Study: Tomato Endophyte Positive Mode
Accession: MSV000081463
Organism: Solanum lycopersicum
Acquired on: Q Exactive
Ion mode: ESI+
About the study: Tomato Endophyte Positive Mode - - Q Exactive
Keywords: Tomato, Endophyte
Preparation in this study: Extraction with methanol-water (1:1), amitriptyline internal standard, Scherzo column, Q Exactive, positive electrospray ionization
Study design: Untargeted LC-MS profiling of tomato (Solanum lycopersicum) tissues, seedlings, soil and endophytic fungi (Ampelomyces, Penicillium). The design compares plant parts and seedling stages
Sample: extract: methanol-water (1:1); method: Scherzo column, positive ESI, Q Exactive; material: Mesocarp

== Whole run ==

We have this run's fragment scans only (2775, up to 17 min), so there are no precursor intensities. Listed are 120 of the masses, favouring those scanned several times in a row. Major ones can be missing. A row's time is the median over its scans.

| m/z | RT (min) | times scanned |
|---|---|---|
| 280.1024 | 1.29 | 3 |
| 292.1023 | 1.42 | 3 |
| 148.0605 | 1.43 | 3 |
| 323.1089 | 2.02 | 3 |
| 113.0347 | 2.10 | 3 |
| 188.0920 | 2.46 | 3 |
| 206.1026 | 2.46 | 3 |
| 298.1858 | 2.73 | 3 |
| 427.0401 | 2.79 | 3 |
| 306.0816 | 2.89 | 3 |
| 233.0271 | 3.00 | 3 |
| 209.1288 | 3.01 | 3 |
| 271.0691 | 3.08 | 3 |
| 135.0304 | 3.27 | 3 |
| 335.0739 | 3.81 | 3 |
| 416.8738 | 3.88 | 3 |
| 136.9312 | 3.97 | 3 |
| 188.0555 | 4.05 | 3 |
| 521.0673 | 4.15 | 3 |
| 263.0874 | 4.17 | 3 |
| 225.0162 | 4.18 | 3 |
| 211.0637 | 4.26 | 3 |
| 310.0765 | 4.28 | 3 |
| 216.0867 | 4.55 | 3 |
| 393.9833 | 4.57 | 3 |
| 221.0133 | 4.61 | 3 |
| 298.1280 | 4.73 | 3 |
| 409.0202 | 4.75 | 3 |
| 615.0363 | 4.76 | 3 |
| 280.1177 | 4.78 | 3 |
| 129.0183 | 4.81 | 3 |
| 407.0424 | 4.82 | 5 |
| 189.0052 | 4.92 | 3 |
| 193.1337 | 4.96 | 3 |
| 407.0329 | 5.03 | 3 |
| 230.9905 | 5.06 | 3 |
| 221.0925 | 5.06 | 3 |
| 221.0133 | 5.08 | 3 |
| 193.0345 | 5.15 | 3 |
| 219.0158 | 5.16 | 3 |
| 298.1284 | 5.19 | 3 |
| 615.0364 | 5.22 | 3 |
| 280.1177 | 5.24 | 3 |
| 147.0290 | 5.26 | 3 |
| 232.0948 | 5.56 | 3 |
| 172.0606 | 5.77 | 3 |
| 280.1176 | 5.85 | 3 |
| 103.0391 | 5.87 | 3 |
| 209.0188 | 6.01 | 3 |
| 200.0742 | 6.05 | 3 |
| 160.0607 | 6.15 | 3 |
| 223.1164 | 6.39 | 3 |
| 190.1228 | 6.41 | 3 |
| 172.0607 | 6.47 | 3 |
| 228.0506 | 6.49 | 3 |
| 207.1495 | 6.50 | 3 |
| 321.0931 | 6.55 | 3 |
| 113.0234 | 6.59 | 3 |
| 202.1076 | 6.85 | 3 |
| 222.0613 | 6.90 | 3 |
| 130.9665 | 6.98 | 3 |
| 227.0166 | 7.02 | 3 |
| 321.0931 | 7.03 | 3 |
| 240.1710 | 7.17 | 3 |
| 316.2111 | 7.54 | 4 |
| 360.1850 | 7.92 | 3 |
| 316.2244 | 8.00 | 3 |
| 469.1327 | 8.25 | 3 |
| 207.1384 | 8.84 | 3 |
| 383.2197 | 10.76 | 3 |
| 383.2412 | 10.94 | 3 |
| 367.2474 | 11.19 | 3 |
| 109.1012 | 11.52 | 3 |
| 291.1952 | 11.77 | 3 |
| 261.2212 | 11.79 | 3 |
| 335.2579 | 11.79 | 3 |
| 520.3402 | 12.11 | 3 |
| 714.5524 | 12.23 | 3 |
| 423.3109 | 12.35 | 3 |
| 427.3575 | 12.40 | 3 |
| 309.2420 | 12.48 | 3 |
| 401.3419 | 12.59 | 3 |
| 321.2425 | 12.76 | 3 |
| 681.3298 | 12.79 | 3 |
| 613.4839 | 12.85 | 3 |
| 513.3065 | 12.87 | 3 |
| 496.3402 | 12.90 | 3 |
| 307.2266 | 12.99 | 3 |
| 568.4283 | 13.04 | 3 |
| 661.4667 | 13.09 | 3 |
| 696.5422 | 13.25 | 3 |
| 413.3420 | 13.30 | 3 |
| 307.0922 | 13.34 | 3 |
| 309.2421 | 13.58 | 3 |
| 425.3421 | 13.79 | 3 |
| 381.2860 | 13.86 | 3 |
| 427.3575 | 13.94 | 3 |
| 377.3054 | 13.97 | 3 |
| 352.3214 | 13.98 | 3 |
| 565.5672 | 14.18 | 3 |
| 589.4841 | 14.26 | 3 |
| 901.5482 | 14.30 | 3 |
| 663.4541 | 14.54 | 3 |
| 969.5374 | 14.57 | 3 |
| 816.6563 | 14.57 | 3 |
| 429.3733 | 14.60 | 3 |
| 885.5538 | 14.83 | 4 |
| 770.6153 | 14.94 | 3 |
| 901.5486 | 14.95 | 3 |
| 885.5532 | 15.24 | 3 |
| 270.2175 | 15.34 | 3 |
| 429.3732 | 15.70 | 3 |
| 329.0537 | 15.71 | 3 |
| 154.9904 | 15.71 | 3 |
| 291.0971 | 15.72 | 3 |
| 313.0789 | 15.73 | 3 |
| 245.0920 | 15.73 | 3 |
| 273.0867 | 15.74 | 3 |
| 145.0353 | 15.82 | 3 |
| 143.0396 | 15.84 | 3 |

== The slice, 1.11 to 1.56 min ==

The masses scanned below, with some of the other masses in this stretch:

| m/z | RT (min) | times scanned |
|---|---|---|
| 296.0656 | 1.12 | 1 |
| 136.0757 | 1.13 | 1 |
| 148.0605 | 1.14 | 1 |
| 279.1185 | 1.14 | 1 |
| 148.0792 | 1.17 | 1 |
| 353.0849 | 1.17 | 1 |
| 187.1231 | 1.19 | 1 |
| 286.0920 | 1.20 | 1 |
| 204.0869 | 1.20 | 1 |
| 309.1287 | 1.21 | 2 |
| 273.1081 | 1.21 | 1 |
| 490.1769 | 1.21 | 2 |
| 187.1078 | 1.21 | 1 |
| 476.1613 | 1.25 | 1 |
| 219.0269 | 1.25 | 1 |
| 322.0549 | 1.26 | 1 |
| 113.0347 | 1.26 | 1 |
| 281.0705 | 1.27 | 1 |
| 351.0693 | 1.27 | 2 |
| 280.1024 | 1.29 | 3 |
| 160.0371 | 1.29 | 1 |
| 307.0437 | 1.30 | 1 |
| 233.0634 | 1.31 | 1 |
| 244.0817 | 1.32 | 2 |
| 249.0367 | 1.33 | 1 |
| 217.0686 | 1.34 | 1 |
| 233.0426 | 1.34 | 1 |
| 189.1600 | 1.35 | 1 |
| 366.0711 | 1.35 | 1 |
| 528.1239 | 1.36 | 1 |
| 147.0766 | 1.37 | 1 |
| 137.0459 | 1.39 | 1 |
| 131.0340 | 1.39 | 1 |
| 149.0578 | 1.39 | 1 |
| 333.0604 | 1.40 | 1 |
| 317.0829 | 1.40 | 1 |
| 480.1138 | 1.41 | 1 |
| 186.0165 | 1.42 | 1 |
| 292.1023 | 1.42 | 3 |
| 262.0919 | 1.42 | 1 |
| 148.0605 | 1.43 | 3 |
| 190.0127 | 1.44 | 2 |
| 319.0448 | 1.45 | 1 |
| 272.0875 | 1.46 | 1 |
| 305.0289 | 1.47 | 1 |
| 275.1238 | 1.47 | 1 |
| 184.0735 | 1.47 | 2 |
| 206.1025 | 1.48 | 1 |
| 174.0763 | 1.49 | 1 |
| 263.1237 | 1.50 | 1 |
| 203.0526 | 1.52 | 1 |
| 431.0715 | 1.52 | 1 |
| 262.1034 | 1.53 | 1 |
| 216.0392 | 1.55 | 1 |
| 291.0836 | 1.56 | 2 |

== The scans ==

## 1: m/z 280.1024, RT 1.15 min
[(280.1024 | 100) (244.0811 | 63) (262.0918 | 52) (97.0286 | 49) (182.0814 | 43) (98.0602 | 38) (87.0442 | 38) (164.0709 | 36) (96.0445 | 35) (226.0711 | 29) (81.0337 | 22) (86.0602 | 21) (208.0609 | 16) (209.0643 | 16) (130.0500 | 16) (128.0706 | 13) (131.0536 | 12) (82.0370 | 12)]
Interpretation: C10H18NO8+; most likely C10H17NO8 as [M+H]+. No structure assigned.
Structure candidates for C10H17NO8 [M+H]+, most likely first: O=C(O)CCCNC(=O)C1OC(O)C(O)C(O)C1O (in silico) (12%) | not listed (88%)
Annotated peaks: 280.1024 C10H18NO8+ precursor | 262.0918 C10H16NO7+ (H2O lost) | 244.0811 C10H14NO6+ (2 H2O lost) | 226.0711 C10H12NO5+ (3 H2O lost) | 208.0609 C10H10NO4+ | 182.0814 C9H12NO3+ | 164.0709 C9H10NO2+ | 130.0500 C5H8NO3+ (C5H10O5 lost) | 128.0706 C6H10NO2+ (C4H8O6 lost) | 98.0602 C5H8NO+ (C5H10O7 lost) | 97.0286 C5H5O2+ (C5H13NO6 lost) | 96.0445 C5H6NO+ (C5H12O7 lost) | 87.0442 C4H7O2+ (C6H11NO6 lost) | 86.0602 C4H8NO+ (C6H10O7 lost) | 81.0337 C5H5O+ (C5H13NO7 lost)

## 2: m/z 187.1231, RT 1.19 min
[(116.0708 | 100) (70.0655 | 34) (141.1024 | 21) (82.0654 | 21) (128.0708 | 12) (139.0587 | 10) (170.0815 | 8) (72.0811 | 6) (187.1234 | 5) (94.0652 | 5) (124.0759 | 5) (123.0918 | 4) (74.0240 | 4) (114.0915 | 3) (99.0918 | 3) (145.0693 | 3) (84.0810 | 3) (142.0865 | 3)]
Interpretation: Best ion formula, uncertain: C12H15N2+. May be an in-source fragment. Some main peaks are unassigned, so the spectrum may be mixed.

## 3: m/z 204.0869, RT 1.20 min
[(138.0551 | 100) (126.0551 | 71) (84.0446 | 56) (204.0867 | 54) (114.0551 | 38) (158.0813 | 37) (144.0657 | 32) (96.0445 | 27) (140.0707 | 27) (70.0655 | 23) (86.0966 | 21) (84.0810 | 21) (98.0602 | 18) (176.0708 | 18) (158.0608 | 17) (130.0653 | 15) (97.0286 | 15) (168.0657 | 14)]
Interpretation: Likely N-acetylglucosamine, CC(=O)NC1C(O)OC(CO)C(O)C1O or a close isomer (C8H15NO6, [M+H-H2O]+).
Structure candidates for C8H15NO6 [M+H-H2O]+, most likely first: N-acetylglucosamine, CC(=O)NC1C(O)OC(CO)C(O)C1O (21%) | N-Acetyl-D-Mannosamine, CC(=O)NC(C=O)C(O)C(O)C(O)CO (5%) | CC(=O)NC1C(O)C(O)OC(CO)C1O (4%) | not listed (70%)
Annotated peaks: 204.0867 C8H14NO5+ precursor | 168.0657 C8H10NO3+ (2 H2O lost) | 158.0813 C7H12NO3+ (CH2O2 lost) | 144.0657 C6H10NO3+ (C2H4O2 lost) | 140.0707 C7H10NO2+ (CH2O2 + H2O lost) | 138.0551 C7H8NO2+ | 126.0551 C6H8NO2+ (C2H6O3 lost) | 114.0551 C5H8NO2+ (C3H6O3 lost) | 98.0602 C5H8NO+ (C3H6O4 lost) | 97.0286 C5H5O2+ (C3H9NO3 lost) | 96.0445 C5H6NO+ (C3H8O4 lost) | 86.0966 C5H12N+ (C3H2O5 lost) | 84.0810 C5H10N+ (C3H4O5 lost) | 84.0446 C4H6NO+ (C4H8O4 lost) | 70.0655 C4H8N+ (C4H6O5 lost)

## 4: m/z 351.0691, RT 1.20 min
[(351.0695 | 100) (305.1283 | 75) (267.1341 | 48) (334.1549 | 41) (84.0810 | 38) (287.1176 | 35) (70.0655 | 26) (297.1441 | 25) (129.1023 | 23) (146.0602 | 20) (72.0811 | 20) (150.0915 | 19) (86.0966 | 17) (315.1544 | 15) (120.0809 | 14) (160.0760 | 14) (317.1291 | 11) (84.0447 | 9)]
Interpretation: Fragments with one fitting formula: 150.0915 C9H12NO+, 120.0809 C8H10N+, 86.0966 C5H12N+, 84.0810 C5H10N+, 84.0447 C4H6NO+, 72.0811 C4H10N+, 70.0655 C4H8N+.

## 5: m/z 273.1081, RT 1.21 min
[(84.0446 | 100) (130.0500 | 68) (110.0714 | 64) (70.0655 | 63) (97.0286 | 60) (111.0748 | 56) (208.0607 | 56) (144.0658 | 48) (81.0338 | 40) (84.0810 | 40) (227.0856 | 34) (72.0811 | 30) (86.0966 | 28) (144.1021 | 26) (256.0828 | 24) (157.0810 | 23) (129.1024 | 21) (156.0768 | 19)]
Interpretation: Best ion formula, uncertain: C11H17N2O6+.
Annotated peaks: 256.0828 C11H14NO6+ (NH3 lost) | 208.0607 C10H10NO4+ | 144.1021 C7H14NO2+ (C4H3NO4 lost) | 144.0658 C6H10NO3+ (C5H7NO3 lost) | 130.0500 C5H8NO3+ (C6H9NO3 lost) | 129.1024 C6H13N2O+ (C5H4O5 lost) | 97.0286 C5H5O2+ (C6H12N2O4 lost) | 86.0966 C5H12N+ (C6H5NO6 lost) | 84.0810 C5H10N+ (C6H7NO6 lost) | 84.0446 C4H6NO+ (C7H11NO5 lost) | 81.0338 C5H5O+ (C6H12N2O5 lost) | 72.0811 C4H10N+ | 70.0655 C4H8N+

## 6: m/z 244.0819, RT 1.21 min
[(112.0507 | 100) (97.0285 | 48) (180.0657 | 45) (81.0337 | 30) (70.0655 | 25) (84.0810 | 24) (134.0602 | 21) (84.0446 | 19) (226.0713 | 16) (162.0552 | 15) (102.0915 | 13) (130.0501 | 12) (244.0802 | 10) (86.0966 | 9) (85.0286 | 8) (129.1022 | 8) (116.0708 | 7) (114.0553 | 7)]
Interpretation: Appears at about the same time as scan 1, and together they fit one molecule, C10H17NO8, as [M+H]+ there and [M+H-2H2O]+ here. That would make the ion C10H14NO6+.
Annotated peaks: 244.0802 C10H14NO6+ precursor | 226.0713 C10H12NO5+ (H2O lost) | 180.0657 C9H10NO3+ (CH2O2 + H2O lost) | 162.0552 C9H8NO2+ | 134.0602 C8H8NO+ (C2H6O5 lost) | 130.0501 C5H8NO3+ (C5H6O3 lost) | 116.0708 C5H10NO2+ (C5H4O4 lost) | 97.0285 C5H5O2+ (C5H9NO4 lost) | 85.0286 C4H5O2+ (C6H9NO4 lost) | 84.0810 C5H10N+ (C5H4O6 lost) | 84.0446 C4H6NO+ (C6H8O5 lost) | 81.0337 C5H5O+ (C5H9NO5 lost) | 70.0655 C4H8N+ (C6H6O6 lost)

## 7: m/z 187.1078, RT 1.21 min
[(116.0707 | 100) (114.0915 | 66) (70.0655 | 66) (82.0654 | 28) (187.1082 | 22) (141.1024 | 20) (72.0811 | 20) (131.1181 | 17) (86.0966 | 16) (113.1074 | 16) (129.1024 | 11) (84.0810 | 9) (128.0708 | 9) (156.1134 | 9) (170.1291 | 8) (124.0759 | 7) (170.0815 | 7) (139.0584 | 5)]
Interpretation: C8H15N2O3+; most likely C8H14N2O3 as [M+H]+. No structure assigned. A better scan would help confirm this.
Structure candidates for C8H14N2O3 [M+H]+, most likely first: Alanyl-proline, CC(N)C(=O)N1CCCC1C(=O)O (14%) | not listed (86%)
Annotated peaks: 187.1082 C8H15N2O3+ precursor | 170.0815 C8H12NO3+ (NH3 lost) | 141.1024 C7H13N2O+ (CH2O2 lost) | 131.1181 C6H15N2O+ (C2O2 lost) | 129.1024 C6H13N2O+ (C2H2O2 lost) | 128.0708 C6H10NO2+ (C2H5NO lost) | 124.0759 C7H10NO+ (CH5NO2 lost) | 116.0707 C5H10NO2+ (C3H5NO lost) | 114.0915 C6H12NO+ (C2H3NO2 lost) | 113.1074 C6H13N2+ (C2H2O3 lost) | 86.0966 C5H12N+ (C3H3NO3 lost) | 84.0810 C5H10N+ (C3H5NO3 lost) | 82.0654 C5H8N+ (C3H7NO3 lost) | 72.0811 C4H10N+ (C4H5NO3 lost) | 70.0655 C4H8N+ (C4H7NO3 lost)

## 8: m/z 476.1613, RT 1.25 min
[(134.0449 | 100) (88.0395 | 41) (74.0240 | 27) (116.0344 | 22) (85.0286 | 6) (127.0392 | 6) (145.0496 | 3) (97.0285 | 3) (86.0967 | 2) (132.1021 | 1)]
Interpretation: Best ion formula, uncertain: C16H30NO15+. Another ion of the same compound would help confirm this.
Annotated peaks: 134.0449 C4H8NO4+ | 127.0392 C6H7O3+ | 116.0344 C4H6NO3+ | 88.0395 C3H6NO2+ | 85.0286 C4H5O2+ | 74.0240 C2H4NO2+

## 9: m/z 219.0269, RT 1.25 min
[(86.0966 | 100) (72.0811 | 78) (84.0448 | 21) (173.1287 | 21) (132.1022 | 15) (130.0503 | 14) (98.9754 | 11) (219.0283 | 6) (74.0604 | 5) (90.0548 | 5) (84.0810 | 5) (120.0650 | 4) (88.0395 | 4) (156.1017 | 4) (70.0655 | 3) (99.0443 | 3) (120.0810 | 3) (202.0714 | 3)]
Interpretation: Fragments with one fitting formula: 130.0503 C5H8NO3+, 84.0448 C4H6NO+, 74.0604 C3H8NO+.

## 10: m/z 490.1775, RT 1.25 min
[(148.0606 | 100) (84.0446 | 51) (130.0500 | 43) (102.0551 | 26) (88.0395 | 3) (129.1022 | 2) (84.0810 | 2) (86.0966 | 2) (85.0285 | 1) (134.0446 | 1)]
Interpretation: Reads as magnesium adduct ion (MgC17H30N4O11+).

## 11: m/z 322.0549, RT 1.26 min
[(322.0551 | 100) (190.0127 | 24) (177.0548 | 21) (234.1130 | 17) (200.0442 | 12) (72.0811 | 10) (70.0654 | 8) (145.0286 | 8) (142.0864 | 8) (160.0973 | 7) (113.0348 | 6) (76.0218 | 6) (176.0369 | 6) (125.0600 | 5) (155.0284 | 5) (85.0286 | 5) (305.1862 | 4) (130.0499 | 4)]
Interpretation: Mass differences fit C5H8O4 to 190.0127. Fragments with one fitting formula: 130.0499 C5H8NO3+, 125.0600 C7H9O2+, 113.0348 C4H5N2O2+, 85.0286 C4H5O2+, 72.0811 C4H10N+, 70.0654 C4H8N+.

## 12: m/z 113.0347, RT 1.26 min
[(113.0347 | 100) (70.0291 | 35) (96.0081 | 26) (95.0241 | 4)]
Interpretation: Likely Uracil, O=c1cc[nH]c(=O)[nH]1 (C4H4N2O2, [M+H]+). Likely class: Diazines.
Structure candidates for C4H4N2O2 [M+H]+, most likely first: Uracil, O=c1cc[nH]c(=O)[nH]1 (80%) | not listed (20%)
Annotated peaks: 113.0347 C4H5N2O2+ precursor | 96.0081 C4H2NO2+ (NH3 lost) | 95.0241 C4H3N2O+ (H2O lost) | 70.0291 C3H4NO+ (HNCO lost)

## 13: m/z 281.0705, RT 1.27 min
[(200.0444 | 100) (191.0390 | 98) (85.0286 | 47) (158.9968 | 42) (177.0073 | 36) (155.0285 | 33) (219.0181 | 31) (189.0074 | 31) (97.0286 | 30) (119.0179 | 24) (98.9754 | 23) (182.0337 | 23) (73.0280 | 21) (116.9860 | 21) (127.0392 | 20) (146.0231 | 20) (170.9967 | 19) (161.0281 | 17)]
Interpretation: Reads as calcium adduct ion (CaC12H17O5+).

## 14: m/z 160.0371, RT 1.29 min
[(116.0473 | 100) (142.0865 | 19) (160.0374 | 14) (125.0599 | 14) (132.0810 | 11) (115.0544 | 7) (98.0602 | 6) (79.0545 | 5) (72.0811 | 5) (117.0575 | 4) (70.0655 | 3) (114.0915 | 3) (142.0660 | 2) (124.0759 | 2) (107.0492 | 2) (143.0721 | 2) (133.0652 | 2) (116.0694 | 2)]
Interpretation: C7H7NNaO2+; most likely C7H7NO2 as [M+Na]+. No structure assigned.
Structure candidates for C7H7NO2 [M+Na]+, most likely first: 2-Pyridylacetic acid, O=C(O)Cc1ccccn1 (6%) | 6-methylpyridine-2-carboxylic acid, Cc1cccc(C(=O)O)n1 (5%) | not listed (89%)
Annotated peaks: 160.0374 C7H7NNaO2+ precursor | 116.0473 C6H7NNa+ (CO2 lost) | 79.0545 C6H7+ (CNNaO2 lost)

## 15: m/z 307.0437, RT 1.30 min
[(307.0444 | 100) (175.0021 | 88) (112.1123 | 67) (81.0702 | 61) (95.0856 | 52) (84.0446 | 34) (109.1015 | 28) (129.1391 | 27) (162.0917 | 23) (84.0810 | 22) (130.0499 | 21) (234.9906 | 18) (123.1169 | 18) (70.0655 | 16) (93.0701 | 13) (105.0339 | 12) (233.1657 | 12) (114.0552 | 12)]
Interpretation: [M+K]+ of C10H12N4O5; best candidate, uncertain: Inosine, O=c1nc[nH]c2c1ncn2C1OC(CO)C(O)C1O. Another ion of the same compound would help confirm this.
Annotated peaks: 307.0444 C10H12KN4O5+ precursor | 175.0021 C5H4KN4O+ (C5H8O4 lost) | 130.0499 C5H8NO3+ (C5H4KN3O2 lost) | 114.0552 C5H8NO2+ (C5H4KN3O3 lost) | 105.0339 C7H5O+ | 95.0856 C7H11+ | 93.0701 C7H9+ | 84.0810 C5H10N+ | 84.0446 C4H6NO+ | 81.0702 C6H9+ | 70.0655 C4H8N+

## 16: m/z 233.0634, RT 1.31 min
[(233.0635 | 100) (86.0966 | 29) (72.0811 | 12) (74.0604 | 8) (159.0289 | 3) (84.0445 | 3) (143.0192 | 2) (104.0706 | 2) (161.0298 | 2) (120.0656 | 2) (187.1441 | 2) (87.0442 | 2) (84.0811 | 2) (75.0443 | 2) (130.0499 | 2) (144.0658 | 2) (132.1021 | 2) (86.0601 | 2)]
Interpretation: Fragments with one fitting formula: 130.0499 C5H8NO3+, 87.0442 C4H7O2+, 86.0601 C4H8NO+, 84.0445 C4H6NO+, 75.0443 C3H7O2+, 74.0604 C3H8NO+.

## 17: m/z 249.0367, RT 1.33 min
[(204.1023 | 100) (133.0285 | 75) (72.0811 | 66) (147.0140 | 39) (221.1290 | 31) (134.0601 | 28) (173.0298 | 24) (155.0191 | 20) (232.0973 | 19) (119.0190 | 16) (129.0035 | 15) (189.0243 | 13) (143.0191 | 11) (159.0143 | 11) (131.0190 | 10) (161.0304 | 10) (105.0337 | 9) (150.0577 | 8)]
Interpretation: Fragments with one fitting formula: 72.0811 C4H10N+.

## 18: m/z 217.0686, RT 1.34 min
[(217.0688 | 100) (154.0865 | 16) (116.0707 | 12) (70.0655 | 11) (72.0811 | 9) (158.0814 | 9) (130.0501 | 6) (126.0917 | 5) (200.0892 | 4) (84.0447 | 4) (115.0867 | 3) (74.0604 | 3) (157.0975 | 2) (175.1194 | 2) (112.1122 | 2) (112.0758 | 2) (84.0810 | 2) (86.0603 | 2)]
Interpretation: Fragments with one fitting formula: 112.0758 C6H10NO+, 86.0603 C4H8NO+, 84.0447 C4H6NO+, 74.0604 C3H8NO+, 70.0655 C4H8N+.

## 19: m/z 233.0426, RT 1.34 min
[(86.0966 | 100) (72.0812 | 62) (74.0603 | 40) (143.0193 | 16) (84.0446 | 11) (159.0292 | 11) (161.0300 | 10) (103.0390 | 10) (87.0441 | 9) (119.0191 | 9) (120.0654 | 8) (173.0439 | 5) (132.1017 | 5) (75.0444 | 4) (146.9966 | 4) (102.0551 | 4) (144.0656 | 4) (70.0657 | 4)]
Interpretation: Fragments with one fitting formula: 103.0390 C4H7O3+, 87.0441 C4H7O2+, 84.0446 C4H6NO+, 74.0603 C3H8NO+, 72.0812 C4H10N+.

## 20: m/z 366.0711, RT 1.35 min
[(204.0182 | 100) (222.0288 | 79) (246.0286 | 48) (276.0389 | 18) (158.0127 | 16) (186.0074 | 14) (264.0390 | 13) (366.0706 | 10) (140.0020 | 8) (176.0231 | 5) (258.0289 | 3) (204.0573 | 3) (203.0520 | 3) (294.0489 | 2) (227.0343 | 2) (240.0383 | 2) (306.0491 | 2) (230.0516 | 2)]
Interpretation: Reads as metal adduct ion.

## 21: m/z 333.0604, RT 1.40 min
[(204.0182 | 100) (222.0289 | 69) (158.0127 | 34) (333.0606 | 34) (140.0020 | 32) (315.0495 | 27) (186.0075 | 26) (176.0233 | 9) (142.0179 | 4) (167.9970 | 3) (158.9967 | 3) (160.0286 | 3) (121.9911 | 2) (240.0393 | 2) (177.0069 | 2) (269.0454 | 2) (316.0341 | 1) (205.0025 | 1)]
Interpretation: Reads as metal adduct ion.

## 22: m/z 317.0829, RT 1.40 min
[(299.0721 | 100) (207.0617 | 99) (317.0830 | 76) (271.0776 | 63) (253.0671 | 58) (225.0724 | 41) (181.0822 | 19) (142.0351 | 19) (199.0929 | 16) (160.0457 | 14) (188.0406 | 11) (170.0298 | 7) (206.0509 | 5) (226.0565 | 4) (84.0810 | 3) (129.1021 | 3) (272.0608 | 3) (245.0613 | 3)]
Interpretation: Mass differences fit H2O to 299.0721, CH2O2 to 271.0776, CH2O2 + H2O to 253.0671, C5H7NO3 to 188.0406.

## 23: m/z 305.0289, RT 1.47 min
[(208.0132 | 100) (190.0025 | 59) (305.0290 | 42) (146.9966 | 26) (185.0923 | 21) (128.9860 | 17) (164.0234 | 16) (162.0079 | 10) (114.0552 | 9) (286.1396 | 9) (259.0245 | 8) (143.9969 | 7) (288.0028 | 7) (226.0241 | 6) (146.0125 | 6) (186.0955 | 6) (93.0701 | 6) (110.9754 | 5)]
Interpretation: Reads as metal adduct ion.

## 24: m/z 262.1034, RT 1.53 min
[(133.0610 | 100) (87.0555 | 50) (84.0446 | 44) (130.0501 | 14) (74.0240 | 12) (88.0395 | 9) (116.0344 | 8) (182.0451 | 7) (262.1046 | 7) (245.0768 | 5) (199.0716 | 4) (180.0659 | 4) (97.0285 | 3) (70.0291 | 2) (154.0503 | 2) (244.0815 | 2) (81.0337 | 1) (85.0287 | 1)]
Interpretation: Likely gamma-Glutamylasparagine, NC(=O)CC(NC(=O)CCC(N)C(=O)O)C(=O)O (C9H15N3O6, [M+H]+).
Structure candidates for C9H15N3O6 [M+H]+, most likely first: gamma-Glutamylasparagine, NC(=O)CC(NC(=O)CCC(N)C(=O)O)C(=O)O (72%) | glu-asn, NC(=O)CC(NC(=O)C(N)CCC(=O)O)C(=O)O (3%) | not listed (25%)
Annotated peaks: 262.1046 C9H16N3O6+ precursor | 245.0768 C9H13N2O6+ (NH3 lost) | 199.0716 C8H11N2O4+ (CH5NO2 lost) | 182.0451 C8H8NO4+ | 133.0610 C4H9N2O3+ (*NC(CC(N)=O)C(=O)O) | 130.0501 C5H8NO3+ (*C(=O)CCC(N)C(=O)O) | 116.0344 C4H6NO3+ (*C(CC(N)=O)C(=O)O) | 88.0395 C3H6NO2+ (C6H10N2O4 lost) | 87.0555 C3H7N2O+ (C6H9NO5 lost) | 84.0446 C4H6NO+ (C5H10N2O5 lost) | 74.0240 C2H4NO2+ (C7H12N2O4 lost)

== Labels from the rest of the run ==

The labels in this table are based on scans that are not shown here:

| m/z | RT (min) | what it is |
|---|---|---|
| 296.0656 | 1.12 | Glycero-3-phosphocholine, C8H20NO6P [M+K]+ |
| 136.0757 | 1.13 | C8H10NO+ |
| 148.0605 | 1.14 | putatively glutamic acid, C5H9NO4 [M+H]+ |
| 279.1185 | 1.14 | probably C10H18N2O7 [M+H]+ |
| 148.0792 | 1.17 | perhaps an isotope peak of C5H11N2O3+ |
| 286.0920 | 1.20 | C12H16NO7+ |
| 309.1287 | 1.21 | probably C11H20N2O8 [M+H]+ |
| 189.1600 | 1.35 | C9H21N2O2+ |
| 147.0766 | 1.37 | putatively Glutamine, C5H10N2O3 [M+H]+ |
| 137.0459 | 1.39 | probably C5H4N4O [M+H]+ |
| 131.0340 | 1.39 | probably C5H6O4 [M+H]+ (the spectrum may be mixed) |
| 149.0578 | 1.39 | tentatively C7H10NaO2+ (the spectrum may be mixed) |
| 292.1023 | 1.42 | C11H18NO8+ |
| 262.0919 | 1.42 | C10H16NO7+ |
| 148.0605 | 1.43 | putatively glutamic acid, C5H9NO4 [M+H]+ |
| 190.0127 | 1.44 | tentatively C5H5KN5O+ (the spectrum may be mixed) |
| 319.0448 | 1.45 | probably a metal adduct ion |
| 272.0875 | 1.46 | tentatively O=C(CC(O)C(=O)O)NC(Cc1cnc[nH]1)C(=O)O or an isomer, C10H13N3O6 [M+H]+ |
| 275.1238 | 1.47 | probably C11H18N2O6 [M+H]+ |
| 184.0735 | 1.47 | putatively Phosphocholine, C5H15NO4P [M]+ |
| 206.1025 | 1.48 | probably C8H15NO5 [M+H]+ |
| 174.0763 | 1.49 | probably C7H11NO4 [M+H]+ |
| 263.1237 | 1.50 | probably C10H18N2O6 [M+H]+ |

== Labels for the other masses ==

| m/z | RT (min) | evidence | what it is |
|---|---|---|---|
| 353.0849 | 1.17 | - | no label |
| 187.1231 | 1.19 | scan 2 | tentatively C12H15N2+ (the spectrum may be mixed) |
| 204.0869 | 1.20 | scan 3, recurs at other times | likely N-acetylglucosamine or an isomer, C8H15NO6 [M+H-H2O]+ (perhaps background, or a peak's tail) |
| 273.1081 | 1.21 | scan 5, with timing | probably [M+H-2H2O]+ of the molecule that gives 309.1287 (C11H20N2O8) |
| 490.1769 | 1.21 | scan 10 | probably a magnesium adduct ion |
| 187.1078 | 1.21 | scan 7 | probably C8H14N2O3 [M+H]+ |
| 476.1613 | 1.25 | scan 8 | tentatively C16H30NO15+ |
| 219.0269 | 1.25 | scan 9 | no label |
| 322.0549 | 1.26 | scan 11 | no label |
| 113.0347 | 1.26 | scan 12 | likely Uracil, C4H4N2O2 [M+H]+ |
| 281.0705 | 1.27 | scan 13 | probably a calcium adduct ion |
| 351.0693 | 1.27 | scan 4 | no label |
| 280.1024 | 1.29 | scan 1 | probably C10H17NO8 [M+H]+ |
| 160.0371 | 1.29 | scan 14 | probably C7H7NO2 [M+Na]+ |
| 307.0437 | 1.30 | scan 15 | tentatively Inosine, C10H12N4O5 [M+K]+ |
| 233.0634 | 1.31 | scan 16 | no label |
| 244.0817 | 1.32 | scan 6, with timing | probably [M+H-2H2O]+ of the molecule that gives 280.1024 (C10H17NO8) |
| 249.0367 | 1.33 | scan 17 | no label |
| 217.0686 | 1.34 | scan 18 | no label |
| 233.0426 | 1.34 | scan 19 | no label |
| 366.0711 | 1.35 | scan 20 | probably a metal adduct ion |
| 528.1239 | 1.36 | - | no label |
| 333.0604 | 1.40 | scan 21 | probably a metal adduct ion |
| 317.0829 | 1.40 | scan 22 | no label |
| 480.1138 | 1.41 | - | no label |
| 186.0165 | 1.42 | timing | probably [M+K]+ of the molecule that gives 148.0605 (putatively glutamic acid) |
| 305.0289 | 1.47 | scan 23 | probably a metal adduct ion |
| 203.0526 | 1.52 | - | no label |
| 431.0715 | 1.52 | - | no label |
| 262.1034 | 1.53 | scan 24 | likely gamma-Glutamylasparagine, C9H15N3O6 [M+H]+ |
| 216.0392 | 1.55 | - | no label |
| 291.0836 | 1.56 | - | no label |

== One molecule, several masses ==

- At 1.21 min, 2 masses probably come from one molecule, C11H20N2O8: 309.1287 [M+H]+ and 273.1081 [M+H-2H2O]+.
- At 1.29 min, 2 masses probably come from one molecule, C10H17NO8: 280.1024 [M+H]+ and 244.0817 [M+H-2H2O]+.
- At 1.43 min, 2 masses probably come from one molecule, putatively glutamic acid (C5H9NO4): 148.0605 [M+H]+ and 186.0165 [M+K]+.